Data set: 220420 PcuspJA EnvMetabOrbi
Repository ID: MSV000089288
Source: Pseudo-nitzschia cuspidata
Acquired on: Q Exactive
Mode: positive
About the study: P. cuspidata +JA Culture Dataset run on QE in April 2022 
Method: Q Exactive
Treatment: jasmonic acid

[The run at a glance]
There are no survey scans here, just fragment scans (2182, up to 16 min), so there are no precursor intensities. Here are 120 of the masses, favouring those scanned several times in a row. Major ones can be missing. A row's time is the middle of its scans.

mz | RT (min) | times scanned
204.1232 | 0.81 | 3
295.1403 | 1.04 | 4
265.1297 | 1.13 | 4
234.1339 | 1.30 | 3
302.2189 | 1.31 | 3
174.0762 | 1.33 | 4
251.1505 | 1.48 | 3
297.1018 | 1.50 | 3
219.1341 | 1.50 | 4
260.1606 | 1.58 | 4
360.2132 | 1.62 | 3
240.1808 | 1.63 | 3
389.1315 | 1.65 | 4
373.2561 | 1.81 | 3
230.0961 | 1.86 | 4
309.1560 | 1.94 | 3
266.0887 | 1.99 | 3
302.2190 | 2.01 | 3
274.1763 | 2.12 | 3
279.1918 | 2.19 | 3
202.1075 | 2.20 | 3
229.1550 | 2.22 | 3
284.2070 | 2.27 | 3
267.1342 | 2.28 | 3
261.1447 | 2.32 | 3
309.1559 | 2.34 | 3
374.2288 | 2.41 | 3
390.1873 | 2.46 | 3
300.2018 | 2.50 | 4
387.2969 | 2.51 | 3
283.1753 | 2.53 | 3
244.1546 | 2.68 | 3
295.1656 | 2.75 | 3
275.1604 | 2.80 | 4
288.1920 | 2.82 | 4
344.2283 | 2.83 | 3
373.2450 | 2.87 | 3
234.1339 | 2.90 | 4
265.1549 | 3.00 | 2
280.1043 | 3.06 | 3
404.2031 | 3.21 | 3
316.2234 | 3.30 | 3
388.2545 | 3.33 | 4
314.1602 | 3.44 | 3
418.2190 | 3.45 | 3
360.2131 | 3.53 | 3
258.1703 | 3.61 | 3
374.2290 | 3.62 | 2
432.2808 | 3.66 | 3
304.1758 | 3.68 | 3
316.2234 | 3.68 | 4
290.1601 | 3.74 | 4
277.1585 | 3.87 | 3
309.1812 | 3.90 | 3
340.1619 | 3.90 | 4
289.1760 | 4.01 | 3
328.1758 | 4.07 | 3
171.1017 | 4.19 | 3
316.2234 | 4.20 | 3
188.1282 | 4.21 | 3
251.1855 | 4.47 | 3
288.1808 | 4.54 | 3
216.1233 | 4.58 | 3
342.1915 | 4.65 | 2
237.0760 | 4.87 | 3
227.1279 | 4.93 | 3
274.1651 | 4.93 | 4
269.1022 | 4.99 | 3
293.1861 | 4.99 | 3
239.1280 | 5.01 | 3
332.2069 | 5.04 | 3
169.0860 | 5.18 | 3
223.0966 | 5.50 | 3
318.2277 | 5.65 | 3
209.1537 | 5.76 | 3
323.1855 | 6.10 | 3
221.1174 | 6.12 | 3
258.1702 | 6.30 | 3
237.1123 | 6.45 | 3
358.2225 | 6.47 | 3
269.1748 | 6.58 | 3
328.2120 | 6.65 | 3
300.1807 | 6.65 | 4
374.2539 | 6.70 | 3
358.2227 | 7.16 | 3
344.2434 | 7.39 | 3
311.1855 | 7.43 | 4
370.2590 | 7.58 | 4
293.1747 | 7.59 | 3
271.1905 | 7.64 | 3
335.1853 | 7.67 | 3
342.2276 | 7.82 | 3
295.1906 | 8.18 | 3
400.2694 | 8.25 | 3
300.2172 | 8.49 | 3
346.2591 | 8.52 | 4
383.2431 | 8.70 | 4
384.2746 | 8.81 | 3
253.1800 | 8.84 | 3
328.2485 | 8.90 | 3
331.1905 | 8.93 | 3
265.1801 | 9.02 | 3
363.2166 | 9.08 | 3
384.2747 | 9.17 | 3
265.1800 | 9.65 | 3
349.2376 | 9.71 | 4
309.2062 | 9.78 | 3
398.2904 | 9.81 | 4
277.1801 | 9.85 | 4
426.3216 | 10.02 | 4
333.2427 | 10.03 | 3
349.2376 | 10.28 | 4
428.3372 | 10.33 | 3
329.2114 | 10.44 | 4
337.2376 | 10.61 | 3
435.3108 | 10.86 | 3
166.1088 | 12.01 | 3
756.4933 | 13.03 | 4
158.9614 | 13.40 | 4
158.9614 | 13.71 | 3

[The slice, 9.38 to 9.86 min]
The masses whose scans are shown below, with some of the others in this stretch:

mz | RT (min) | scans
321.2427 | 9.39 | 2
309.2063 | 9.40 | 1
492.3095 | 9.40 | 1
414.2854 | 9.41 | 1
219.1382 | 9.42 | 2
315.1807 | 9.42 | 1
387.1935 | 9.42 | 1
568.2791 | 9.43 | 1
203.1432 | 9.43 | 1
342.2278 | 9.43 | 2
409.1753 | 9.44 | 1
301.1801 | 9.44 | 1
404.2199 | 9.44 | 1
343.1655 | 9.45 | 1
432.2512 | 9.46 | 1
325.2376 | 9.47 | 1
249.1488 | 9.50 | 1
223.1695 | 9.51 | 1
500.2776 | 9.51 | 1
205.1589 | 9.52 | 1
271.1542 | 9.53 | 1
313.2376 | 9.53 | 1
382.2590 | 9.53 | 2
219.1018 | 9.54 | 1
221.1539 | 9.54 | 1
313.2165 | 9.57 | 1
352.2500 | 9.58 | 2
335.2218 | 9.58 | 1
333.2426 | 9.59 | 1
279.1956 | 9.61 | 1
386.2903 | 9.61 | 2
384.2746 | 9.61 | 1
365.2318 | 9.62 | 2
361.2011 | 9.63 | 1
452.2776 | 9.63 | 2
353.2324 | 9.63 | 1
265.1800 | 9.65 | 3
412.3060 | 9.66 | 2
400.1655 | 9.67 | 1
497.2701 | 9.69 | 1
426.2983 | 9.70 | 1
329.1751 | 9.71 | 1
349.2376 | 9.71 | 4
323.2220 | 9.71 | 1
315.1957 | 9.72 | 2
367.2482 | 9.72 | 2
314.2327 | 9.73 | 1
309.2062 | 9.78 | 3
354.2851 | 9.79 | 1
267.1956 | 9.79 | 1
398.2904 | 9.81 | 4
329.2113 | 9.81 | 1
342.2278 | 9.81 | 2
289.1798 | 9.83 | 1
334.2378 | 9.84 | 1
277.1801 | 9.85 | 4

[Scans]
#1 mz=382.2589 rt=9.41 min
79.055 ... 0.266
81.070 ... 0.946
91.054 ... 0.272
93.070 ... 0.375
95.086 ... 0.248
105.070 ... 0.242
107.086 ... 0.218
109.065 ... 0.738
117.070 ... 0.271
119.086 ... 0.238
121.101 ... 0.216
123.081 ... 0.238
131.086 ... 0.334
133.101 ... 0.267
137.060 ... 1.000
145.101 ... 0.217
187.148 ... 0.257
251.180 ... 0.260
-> Ion C21H36NO5+, likely [M+NH4]+ of C21H32O5; structure open.
Peak formulas, by exact mass:
m/z 79.055 C6H7+
m/z 81.070 C6H9+
m/z 91.054 C7H7+
m/z 93.070 C7H9+
m/z 95.086 C7H11+
m/z 105.070 C8H9+
m/z 107.086 C8H11+
m/z 109.065 C7H9O+
m/z 117.070 C9H9+
m/z 119.086 C9H11+
m/z 131.086 C10H11+
m/z 137.060 C8H9O2+
m/z 145.101 C11H13+
m/z 187.148 C14H19+
m/z 251.180 C19H23+

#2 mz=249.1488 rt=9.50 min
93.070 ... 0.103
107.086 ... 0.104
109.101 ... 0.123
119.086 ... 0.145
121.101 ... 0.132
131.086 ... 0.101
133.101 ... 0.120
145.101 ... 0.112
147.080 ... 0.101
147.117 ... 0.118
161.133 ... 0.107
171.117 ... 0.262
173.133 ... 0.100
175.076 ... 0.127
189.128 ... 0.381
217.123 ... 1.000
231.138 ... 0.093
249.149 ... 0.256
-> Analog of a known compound (CC1C(=O)OC2C1CCC1(C)C(=O)C(=O)C(O)C(C)C21); mass difference -31.9898, -O2. So [M+H]+ of C15H20O3. The scaffold is a hypothesis.
Peak formulas, by exact mass:
m/z 93.070 C7H9+
m/z 107.086 C8H11+
m/z 119.086 C9H11+
m/z 131.086 C10H11+
m/z 145.101 C11H13+
m/z 147.080 C10H11O+
m/z 147.117 C11H15+
m/z 161.133 C12H17+
m/z 171.117 C13H15+
m/z 175.076 C11H11O2+
m/z 189.128 C13H17O+
m/z 217.123 C14H17O2+
m/z 231.138 C15H19O2+
m/z 249.149 C15H21O3+ (precursor)

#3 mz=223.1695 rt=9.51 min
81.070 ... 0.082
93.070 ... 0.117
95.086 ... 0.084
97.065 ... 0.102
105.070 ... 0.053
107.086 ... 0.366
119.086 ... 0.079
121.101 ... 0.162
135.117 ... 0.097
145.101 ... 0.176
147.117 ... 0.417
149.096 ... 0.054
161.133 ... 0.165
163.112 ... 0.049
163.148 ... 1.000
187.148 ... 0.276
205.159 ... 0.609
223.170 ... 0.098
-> Ion formula C14H23O2+; adduct and structure open.
Peak formulas, by exact mass:
m/z 81.070 C6H9+
m/z 93.070 C7H9+
m/z 95.086 C7H11+
m/z 97.065 C6H9O+
m/z 105.070 C8H9+
m/z 107.086 C8H11+
m/z 119.086 C9H11+
m/z 135.117 C10H15+
m/z 145.101 C11H13+
m/z 147.117 C11H15+
m/z 149.096 C10H13O+
m/z 161.133 C12H17+
m/z 163.112 C11H15O+
m/z 163.148 C12H19+
m/z 187.148 C14H19+
m/z 205.159 C14H21O+
m/z 223.170 C14H23O2+ (precursor)

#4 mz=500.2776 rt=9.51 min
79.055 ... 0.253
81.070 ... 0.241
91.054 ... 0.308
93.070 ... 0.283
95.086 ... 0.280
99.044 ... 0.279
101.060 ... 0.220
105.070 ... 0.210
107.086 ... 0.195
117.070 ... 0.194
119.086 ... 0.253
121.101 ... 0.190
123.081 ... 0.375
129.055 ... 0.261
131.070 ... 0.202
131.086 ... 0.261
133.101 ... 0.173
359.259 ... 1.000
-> Fragments are those of a lysophosphatidylethanolamine. Mass fits LPE 20:5, C25H42NO7P, as [M+H]+.
Peak formulas, by exact mass:
m/z 79.055 C6H7+
m/z 81.070 C6H9+
m/z 91.054 C7H7+
m/z 93.070 C7H9+
m/z 95.086 C7H11+
m/z 99.044 C5H7O2+
m/z 101.060 C5H9O2+
m/z 105.070 C8H9+
m/z 107.086 C8H11+
m/z 117.070 C9H9+
m/z 119.086 C9H11+
m/z 129.055 C6H9O3+
m/z 131.070 C6H11O3+
m/z 131.086 C10H11+
m/z 359.259 C23H35O3+

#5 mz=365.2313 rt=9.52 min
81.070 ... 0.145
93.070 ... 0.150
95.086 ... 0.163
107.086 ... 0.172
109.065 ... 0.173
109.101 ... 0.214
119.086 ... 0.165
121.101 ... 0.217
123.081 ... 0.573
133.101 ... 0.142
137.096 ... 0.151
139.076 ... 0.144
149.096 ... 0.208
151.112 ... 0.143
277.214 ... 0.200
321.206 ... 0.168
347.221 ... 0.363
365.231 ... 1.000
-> Formula only (level 4): C21H32O5, [M+H]+.
Peak formulas, by exact mass:
m/z 81.070 C6H9+
m/z 93.070 C7H9+
m/z 95.086 C7H11+
m/z 107.086 C8H11+
m/z 109.065 C7H9O+
m/z 109.101 C8H13+
m/z 119.086 C9H11+
m/z 139.076 C8H11O2+
m/z 149.096 C10H13O+
m/z 151.112 C10H15O+
m/z 321.206 C19H29O4+
m/z 347.221 C21H31O4+
m/z 365.231 C21H33O5+ (precursor)

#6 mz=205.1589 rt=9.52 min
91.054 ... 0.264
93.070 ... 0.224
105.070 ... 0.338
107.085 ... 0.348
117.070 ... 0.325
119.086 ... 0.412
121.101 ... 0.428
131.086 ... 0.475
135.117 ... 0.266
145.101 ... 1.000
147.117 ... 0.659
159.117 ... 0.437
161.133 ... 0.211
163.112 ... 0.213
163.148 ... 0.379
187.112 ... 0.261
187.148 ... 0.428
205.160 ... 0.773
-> Ion formula C14H21O+; adduct and structure open.
Peak formulas, by exact mass:
m/z 91.054 C7H7+
m/z 93.070 C7H9+
m/z 105.070 C8H9+
m/z 107.085 C8H11+
m/z 117.070 C9H9+
m/z 119.086 C9H11+
m/z 131.086 C10H11+
m/z 135.117 C10H15+
m/z 145.101 C11H13+
m/z 147.117 C11H15+
m/z 159.117 C12H15+
m/z 161.133 C12H17+
m/z 163.112 C11H15O+
m/z 163.148 C12H19+
m/z 187.148 C14H19+
m/z 205.160 C14H21O+ (precursor)

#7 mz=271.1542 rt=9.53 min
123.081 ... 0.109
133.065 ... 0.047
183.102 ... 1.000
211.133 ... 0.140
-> Ion formula C14H23O5+; adduct and structure open.
Peak formulas, by exact mass:
m/z 133.065 C9H9O+
m/z 183.102 C10H15O3+
m/z 211.133 C12H19O3+

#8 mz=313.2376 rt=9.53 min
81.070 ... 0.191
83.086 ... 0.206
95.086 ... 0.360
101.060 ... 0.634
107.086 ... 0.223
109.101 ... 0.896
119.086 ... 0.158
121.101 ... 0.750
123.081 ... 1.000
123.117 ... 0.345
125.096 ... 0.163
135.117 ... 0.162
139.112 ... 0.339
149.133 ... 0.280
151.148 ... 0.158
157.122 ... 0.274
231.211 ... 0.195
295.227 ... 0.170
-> Best ion formula, uncertain: C18H33O4+.
Peak formulas, by exact mass:
m/z 81.070 C6H9+
m/z 83.086 C6H11+
m/z 95.086 C7H11+
m/z 101.060 C5H9O2+
m/z 107.086 C8H11+
m/z 109.101 C8H13+
m/z 119.086 C9H11+
m/z 123.117 C9H15+
m/z 125.096 C8H13O+
m/z 135.117 C10H15+
m/z 139.112 C9H15O+
m/z 149.133 C11H17+
m/z 151.148 C11H19+
m/z 157.122 C9H17O2+
m/z 231.211 C17H27+
m/z 295.227 C18H31O3+

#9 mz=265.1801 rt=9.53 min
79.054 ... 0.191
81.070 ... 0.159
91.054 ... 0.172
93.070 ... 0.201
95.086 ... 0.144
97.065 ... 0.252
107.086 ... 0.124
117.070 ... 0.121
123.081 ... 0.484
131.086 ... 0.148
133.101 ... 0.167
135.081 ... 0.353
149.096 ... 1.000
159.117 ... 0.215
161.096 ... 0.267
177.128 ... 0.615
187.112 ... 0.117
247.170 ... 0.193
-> Ion formula C16H25O3+; adduct and structure open.
Peak formulas, by exact mass:
m/z 79.054 C6H7+
m/z 81.070 C6H9+
m/z 91.054 C7H7+
m/z 93.070 C7H9+
m/z 95.086 C7H11+
m/z 97.065 C6H9O+
m/z 107.086 C8H11+
m/z 117.070 C9H9+
m/z 131.086 C10H11+
m/z 135.081 C9H11O+
m/z 149.096 C10H13O+
m/z 159.117 C12H15+
m/z 161.096 C11H13O+
m/z 177.128 C12H17O+
m/z 187.112 C13H15O+
m/z 247.170 C16H23O2+

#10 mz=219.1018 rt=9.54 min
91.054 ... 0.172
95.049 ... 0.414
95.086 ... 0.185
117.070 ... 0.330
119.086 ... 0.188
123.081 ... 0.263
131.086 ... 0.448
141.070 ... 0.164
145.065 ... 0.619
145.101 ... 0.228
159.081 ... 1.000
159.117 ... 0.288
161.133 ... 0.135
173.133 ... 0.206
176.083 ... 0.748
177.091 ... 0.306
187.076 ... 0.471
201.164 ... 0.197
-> Ion formula C13H15O3+; adduct and structure open.
Peak formulas, by exact mass:
m/z 91.054 C7H7+
m/z 95.049 C6H7O+
m/z 95.086 C7H11+
m/z 117.070 C9H9+
m/z 119.086 C9H11+
m/z 131.086 C10H11+
m/z 141.070 C11H9+
m/z 145.065 C10H9O+
m/z 145.101 C11H13+
m/z 159.081 C11H11O+
m/z 176.083 C11H12O2+•
m/z 177.091 C11H13O2+
m/z 187.076 C12H11O2+

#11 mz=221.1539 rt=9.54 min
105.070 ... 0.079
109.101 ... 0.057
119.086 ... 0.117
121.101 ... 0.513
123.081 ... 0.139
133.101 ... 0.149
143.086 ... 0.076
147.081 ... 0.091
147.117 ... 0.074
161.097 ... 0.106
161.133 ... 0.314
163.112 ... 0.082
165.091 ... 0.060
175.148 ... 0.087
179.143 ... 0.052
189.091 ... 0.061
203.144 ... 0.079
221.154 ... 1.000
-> Ion formula C14H21O2+; adduct and structure open.
Peak formulas, by exact mass:
m/z 105.070 C8H9+
m/z 109.101 C8H13+
m/z 119.086 C9H11+
m/z 143.086 C11H11+
m/z 147.081 C10H11O+
m/z 147.117 C11H15+
m/z 161.097 C11H13O+
m/z 161.133 C12H17+
m/z 163.112 C11H15O+
m/z 165.091 C10H13O2+
m/z 175.148 C13H19+
m/z 179.143 C12H19O+
m/z 203.144 C14H19O+
m/z 221.154 C14H21O2+ (precursor)

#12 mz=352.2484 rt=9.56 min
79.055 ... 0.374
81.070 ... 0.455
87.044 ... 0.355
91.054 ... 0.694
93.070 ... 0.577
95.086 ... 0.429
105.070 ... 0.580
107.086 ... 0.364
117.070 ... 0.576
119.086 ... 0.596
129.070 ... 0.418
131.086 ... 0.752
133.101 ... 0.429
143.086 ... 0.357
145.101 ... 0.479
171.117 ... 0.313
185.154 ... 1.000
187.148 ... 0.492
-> Ion C20H34NO4+, likely [M+NH4]+ of C20H30O4; structure open.
Peak formulas, by exact mass:
m/z 79.055 C6H7+
m/z 81.070 C6H9+
m/z 87.044 C4H7O2+
m/z 91.054 C7H7+
m/z 93.070 C7H9+
m/z 95.086 C7H11+
m/z 105.070 C8H9+
m/z 107.086 C8H11+
m/z 117.070 C9H9+
m/z 119.086 C9H11+
m/z 129.070 C10H9+
m/z 131.086 C10H11+
m/z 143.086 C11H11+
m/z 145.101 C11H13+
m/z 171.117 C13H15+
m/z 185.154 C11H21O2+
m/z 187.148 C14H19+

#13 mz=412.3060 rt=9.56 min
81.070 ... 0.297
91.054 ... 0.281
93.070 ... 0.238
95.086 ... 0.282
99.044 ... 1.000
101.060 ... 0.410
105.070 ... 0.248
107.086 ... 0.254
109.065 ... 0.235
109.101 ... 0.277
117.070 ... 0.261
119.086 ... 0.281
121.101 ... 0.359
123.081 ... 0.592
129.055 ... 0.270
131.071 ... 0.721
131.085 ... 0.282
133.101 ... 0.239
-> Ion formula C23H42NO5+; adduct and structure open.
Peak formulas, by exact mass:
m/z 81.070 C6H9+
m/z 91.054 C7H7+
m/z 93.070 C7H9+
m/z 95.086 C7H11+
m/z 99.044 C5H7O2+
m/z 101.060 C5H9O2+
m/z 105.070 C8H9+
m/z 107.086 C8H11+
m/z 109.065 C7H9O+
m/z 109.101 C8H13+
m/z 117.070 C9H9+
m/z 119.086 C9H11+
m/z 129.055 C6H9O3+
m/z 131.071 C6H11O3+
m/z 131.085 C10H11+

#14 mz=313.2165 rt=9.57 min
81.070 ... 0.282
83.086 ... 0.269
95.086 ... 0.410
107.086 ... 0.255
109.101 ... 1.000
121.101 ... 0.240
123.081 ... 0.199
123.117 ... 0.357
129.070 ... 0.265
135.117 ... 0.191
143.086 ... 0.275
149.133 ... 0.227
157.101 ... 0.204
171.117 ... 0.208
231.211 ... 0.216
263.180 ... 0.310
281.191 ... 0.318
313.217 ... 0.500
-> Ion formula C21H29O2+; adduct and structure open.
Peak formulas, by exact mass:
m/z 81.070 C6H9+
m/z 83.086 C6H11+
m/z 95.086 C7H11+
m/z 107.086 C8H11+
m/z 109.101 C8H13+
m/z 123.117 C9H15+
m/z 129.070 C10H9+
m/z 135.117 C10H15+
m/z 143.086 C11H11+
m/z 149.133 C11H17+
m/z 157.101 C12H13+
m/z 171.117 C13H15+
m/z 231.211 C17H27+
m/z 263.180 C20H23+
m/z 281.191 C20H25O+
m/z 313.217 C21H29O2+ (precursor)

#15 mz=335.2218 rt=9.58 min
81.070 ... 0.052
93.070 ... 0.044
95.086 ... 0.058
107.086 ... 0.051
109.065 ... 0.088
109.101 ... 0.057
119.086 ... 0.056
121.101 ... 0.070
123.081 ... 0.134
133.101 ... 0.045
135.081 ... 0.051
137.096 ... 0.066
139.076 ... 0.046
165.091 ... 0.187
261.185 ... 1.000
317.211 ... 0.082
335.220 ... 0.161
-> Ion formula C20H31O4+; adduct and structure open.
Peak formulas, by exact mass:
m/z 81.070 C6H9+
m/z 93.070 C7H9+
m/z 95.086 C7H11+
m/z 107.086 C8H11+
m/z 109.065 C7H9O+
m/z 109.101 C8H13+
m/z 119.086 C9H11+
m/z 135.081 C9H11O+
m/z 139.076 C8H11O2+
m/z 165.091 C10H13O2+
m/z 261.185 C17H25O2+
m/z 317.211 C20H29O3+
m/z 335.220 C20H31O4+ (precursor)

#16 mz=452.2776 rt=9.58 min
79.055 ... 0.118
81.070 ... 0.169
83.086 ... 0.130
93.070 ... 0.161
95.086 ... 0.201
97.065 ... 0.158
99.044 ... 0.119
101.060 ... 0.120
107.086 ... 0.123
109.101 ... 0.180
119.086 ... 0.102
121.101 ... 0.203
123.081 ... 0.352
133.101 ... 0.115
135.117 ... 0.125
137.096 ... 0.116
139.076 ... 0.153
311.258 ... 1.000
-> [M+H]+ of LPE 16:1, C21H42NO7P (rule-based lipid annotation). The chain is known only by its carbons and double bonds.
Peak formulas, by exact mass:
m/z 79.055 C6H7+
m/z 81.070 C6H9+
m/z 83.086 C6H11+
m/z 93.070 C7H9+
m/z 95.086 C7H11+
m/z 97.065 C6H9O+
m/z 99.044 C5H7O2+
m/z 101.060 C5H9O2+
m/z 107.086 C8H11+
m/z 109.101 C8H13+
m/z 119.086 C9H11+
m/z 135.117 C10H15+
m/z 139.076 C8H11O2+
m/z 311.258 C19H35O3+

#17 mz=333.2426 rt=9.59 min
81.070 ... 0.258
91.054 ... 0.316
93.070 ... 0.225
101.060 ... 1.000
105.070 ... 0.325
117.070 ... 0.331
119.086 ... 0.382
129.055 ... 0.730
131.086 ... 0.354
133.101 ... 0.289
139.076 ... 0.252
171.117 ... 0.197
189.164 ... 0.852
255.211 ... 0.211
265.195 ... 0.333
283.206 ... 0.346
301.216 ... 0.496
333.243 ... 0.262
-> Ion formula C21H33O3+; adduct and structure open.
Peak formulas, by exact mass:
m/z 81.070 C6H9+
m/z 91.054 C7H7+
m/z 93.070 C7H9+
m/z 101.060 C5H9O2+
m/z 105.070 C8H9+
m/z 117.070 C9H9+
m/z 119.086 C9H11+
m/z 129.055 C6H9O3+
m/z 131.086 C10H11+
m/z 139.076 C8H11O2+
m/z 171.117 C13H15+
m/z 189.164 C14H21+
m/z 255.211 C19H27+
m/z 265.195 C20H25+
m/z 283.206 C20H27O+
m/z 301.216 C20H29O2+
m/z 333.243 C21H33O3+ (precursor)

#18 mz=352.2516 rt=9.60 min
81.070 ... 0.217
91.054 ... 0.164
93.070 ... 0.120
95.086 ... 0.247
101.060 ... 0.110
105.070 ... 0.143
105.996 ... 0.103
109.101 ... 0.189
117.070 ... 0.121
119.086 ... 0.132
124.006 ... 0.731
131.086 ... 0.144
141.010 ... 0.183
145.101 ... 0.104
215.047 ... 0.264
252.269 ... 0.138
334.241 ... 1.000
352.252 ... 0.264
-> Best ion formula, uncertain: C17H38NO4S+. The call may need more than this one scan.
Peak formulas, by exact mass:
m/z 81.070 C6H9+
m/z 91.054 C7H7+
m/z 93.070 C7H9+
m/z 95.086 C7H11+
m/z 101.060 C5H9O2+
m/z 105.070 C8H9+
m/z 105.996 C2H4NO2S+
m/z 109.101 C8H13+
m/z 117.070 C9H9+
m/z 119.086 C9H11+
m/z 124.006 C2H6NO3S+
m/z 131.086 C10H11+
m/z 145.101 C11H13+
m/z 252.269 C17H34N+
m/z 334.241 C17H36NO3S+
m/z 352.252 C17H38NO4S+ (precursor)

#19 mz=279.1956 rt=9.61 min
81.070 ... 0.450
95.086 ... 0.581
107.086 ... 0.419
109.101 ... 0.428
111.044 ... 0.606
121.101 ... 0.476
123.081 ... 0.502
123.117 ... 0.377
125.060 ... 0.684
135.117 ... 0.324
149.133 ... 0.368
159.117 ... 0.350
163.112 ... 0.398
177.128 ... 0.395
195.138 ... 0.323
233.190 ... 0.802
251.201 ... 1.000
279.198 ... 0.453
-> Ion formula C17H27O3+; adduct and structure open.
Peak formulas, by exact mass:
m/z 81.070 C6H9+
m/z 95.086 C7H11+
m/z 107.086 C8H11+
m/z 109.101 C8H13+
m/z 111.044 C6H7O2+
m/z 123.117 C9H15+
m/z 125.060 C7H9O2+
m/z 135.117 C10H15+
m/z 149.133 C11H17+
m/z 159.117 C12H15+
m/z 163.112 C11H15O+
m/z 177.128 C12H17O+
m/z 195.138 C12H19O2+
m/z 233.190 C16H25O+
m/z 251.201 C16H27O2+
m/z 279.198 C17H27O3+ (precursor)

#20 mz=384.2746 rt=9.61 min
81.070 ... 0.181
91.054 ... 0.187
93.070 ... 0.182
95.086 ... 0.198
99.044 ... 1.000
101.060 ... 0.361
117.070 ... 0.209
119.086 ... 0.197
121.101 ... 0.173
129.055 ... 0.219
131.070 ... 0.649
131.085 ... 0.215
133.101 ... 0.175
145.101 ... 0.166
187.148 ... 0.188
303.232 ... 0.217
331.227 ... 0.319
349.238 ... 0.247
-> Ion formula C21H38NO5+; adduct and structure open.
Peak formulas, by exact mass:
m/z 81.070 C6H9+
m/z 91.054 C7H7+
m/z 93.070 C7H9+
m/z 95.086 C7H11+
m/z 99.044 C5H7O2+
m/z 101.060 C5H9O2+
m/z 117.070 C9H9+
m/z 119.086 C9H11+
m/z 129.055 C6H9O3+
m/z 131.070 C6H11O3+
m/z 131.085 C10H11+
m/z 145.101 C11H13+
m/z 187.148 C14H19+
m/z 303.232 C20H31O2+
m/z 331.227 C21H31O3+
m/z 349.238 C21H33O4+

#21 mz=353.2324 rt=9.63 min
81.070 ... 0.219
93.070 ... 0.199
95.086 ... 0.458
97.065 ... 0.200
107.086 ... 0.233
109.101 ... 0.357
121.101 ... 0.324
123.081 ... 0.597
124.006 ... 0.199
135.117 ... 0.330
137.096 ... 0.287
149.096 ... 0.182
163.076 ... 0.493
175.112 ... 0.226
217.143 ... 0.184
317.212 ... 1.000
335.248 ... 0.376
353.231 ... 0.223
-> Ion C20H33O5+, likely [M+H]+ of C20H32O5; structure open.
Chance of each structure for C20H32O5 [M+H]+:
Neorustmicin D, CCC1OC(=O)C(C)C(O)C(=O)CC(C)=CC(C)C(O)C(C)=CC1C: 6%
something else: 94%
Peak formulas, by exact mass:
m/z 81.070 C6H9+
m/z 93.070 C7H9+
m/z 95.086 C7H11+
m/z 97.065 C6H9O+
m/z 107.086 C8H11+
m/z 109.101 C8H13+
m/z 135.117 C10H15+
m/z 149.096 C10H13O+
m/z 163.076 C10H11O2+
m/z 175.112 C12H15O+
m/z 217.143 C11H21O4+
m/z 317.212 C20H29O3+
m/z 353.231 C20H33O5+ (precursor)

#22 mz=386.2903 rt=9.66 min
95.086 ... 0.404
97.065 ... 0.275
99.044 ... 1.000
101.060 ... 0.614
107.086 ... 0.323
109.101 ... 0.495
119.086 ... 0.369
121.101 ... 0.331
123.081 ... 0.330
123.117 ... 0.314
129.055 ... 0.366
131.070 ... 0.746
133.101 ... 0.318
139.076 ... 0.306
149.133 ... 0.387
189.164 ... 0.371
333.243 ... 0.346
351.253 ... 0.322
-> Ion formula C21H40NO5+; adduct and structure open.
Peak formulas, by exact mass:
m/z 95.086 C7H11+
m/z 97.065 C6H9O+
m/z 99.044 C5H7O2+
m/z 101.060 C5H9O2+
m/z 107.086 C8H11+
m/z 109.101 C8H13+
m/z 119.086 C9H11+
m/z 123.117 C9H15+
m/z 129.055 C6H9O3+
m/z 131.070 C6H11O3+
m/z 139.076 C8H11O2+
m/z 149.133 C11H17+
m/z 189.164 C14H21+
m/z 333.243 C21H33O3+
m/z 351.253 C21H35O4+

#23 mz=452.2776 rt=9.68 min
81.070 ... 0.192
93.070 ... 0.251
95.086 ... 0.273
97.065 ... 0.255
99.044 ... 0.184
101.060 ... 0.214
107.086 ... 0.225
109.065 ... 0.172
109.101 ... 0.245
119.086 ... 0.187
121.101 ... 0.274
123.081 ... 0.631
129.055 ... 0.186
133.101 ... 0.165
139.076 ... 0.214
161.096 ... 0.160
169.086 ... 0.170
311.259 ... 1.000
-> Lipid: LPE 16:1 (C21H42NO7P, [M+H]+).
Peak formulas, by exact mass:
m/z 81.070 C6H9+
m/z 93.070 C7H9+
m/z 95.086 C7H11+
m/z 97.065 C6H9O+
m/z 99.044 C5H7O2+
m/z 101.060 C5H9O2+
m/z 107.086 C8H11+
m/z 109.065 C7H9O+
m/z 109.101 C8H13+
m/z 119.086 C9H11+
m/z 129.055 C6H9O3+
m/z 139.076 C8H11O2+
m/z 161.096 C11H13O+
m/z 169.086 C9H13O3+
m/z 311.259 C19H35O3+

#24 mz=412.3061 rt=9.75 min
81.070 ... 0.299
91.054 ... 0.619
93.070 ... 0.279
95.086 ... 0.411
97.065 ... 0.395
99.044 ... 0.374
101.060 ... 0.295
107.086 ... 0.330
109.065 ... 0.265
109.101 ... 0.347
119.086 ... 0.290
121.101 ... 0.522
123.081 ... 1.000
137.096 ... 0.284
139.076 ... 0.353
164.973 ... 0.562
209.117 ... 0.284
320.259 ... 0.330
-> Ion formula C23H42NO5+; adduct and structure open.
Peak formulas, by exact mass:
m/z 81.070 C6H9+
m/z 91.054 C7H7+
m/z 93.070 C7H9+
m/z 95.086 C7H11+
m/z 97.065 C6H9O+
m/z 99.044 C5H7O2+
m/z 101.060 C5H9O2+
m/z 107.086 C8H11+
m/z 109.065 C7H9O+
m/z 109.101 C8H13+
m/z 119.086 C9H11+
m/z 139.076 C8H11O2+
m/z 209.117 C12H17O3+
m/z 320.259 C20H34NO2+

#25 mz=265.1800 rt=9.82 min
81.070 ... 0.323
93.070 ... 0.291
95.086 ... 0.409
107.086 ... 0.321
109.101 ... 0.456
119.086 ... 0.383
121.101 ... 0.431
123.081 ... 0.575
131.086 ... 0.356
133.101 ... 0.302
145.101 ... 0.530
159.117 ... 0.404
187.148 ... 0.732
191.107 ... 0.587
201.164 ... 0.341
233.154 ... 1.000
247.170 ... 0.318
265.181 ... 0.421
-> Ion formula C16H25O3+; adduct and structure open.
Peak formulas, by exact mass:
m/z 81.070 C6H9+
m/z 93.070 C7H9+
m/z 95.086 C7H11+
m/z 107.086 C8H11+
m/z 109.101 C8H13+
m/z 119.086 C9H11+
m/z 131.086 C10H11+
m/z 145.101 C11H13+
m/z 159.117 C12H15+
m/z 187.148 C14H19+
m/z 191.107 C12H15O2+
m/z 201.164 C15H21+
m/z 233.154 C15H21O2+
m/z 247.170 C16H23O2+
m/z 265.181 C16H25O3+ (precursor)

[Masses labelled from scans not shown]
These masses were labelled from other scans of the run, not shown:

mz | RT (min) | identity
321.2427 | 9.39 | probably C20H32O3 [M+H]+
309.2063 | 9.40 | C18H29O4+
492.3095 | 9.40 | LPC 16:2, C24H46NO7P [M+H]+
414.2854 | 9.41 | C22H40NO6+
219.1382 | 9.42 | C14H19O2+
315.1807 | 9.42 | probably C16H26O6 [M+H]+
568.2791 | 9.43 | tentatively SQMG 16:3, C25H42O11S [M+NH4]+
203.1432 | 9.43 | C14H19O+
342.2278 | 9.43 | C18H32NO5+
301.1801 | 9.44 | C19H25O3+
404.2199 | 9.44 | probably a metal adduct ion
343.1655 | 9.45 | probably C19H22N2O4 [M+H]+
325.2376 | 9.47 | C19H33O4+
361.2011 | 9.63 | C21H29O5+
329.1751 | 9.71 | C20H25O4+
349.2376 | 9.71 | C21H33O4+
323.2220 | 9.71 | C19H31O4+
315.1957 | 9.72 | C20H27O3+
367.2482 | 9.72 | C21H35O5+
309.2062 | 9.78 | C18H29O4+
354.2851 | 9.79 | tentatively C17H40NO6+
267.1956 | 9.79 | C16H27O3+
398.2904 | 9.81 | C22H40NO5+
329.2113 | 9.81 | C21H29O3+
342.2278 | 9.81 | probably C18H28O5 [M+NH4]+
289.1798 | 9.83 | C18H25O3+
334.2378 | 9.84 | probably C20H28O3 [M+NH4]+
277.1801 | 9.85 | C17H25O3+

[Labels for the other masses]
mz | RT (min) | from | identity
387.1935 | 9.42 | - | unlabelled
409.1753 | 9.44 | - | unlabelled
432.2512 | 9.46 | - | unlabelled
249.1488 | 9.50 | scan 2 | probably C15H20O3 [M+H]+
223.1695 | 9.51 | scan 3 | C14H23O2+
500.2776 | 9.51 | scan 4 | LPE 20:5, C25H42NO7P [M+H]+
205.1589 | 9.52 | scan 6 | C14H21O+
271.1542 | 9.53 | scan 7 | C14H23O5+
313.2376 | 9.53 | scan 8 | tentatively C18H33O4+
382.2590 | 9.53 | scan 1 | probably C21H32O5 [M+NH4]+
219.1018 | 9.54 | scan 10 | C13H15O3+
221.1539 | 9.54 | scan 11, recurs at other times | C14H21O2+ (perhaps background, or a peak's tail)
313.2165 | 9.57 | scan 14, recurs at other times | C21H29O2+ (perhaps background, or a peak's tail)
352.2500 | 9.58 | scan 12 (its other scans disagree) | probably C20H30O4 [M+NH4]+
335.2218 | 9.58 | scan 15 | C20H31O4+
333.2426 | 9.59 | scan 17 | C21H33O3+
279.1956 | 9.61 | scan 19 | C17H27O3+
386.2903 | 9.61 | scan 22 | C21H40NO5+
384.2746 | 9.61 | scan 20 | C21H38NO5+
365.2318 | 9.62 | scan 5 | probably C21H32O5 [M+H]+
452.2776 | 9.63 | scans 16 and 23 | LPE 16:1, C21H42NO7P [M+H]+
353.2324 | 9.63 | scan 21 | probably C20H32O5 [M+H]+
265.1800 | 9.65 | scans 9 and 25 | C16H25O3+
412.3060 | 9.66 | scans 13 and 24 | C23H42NO5+
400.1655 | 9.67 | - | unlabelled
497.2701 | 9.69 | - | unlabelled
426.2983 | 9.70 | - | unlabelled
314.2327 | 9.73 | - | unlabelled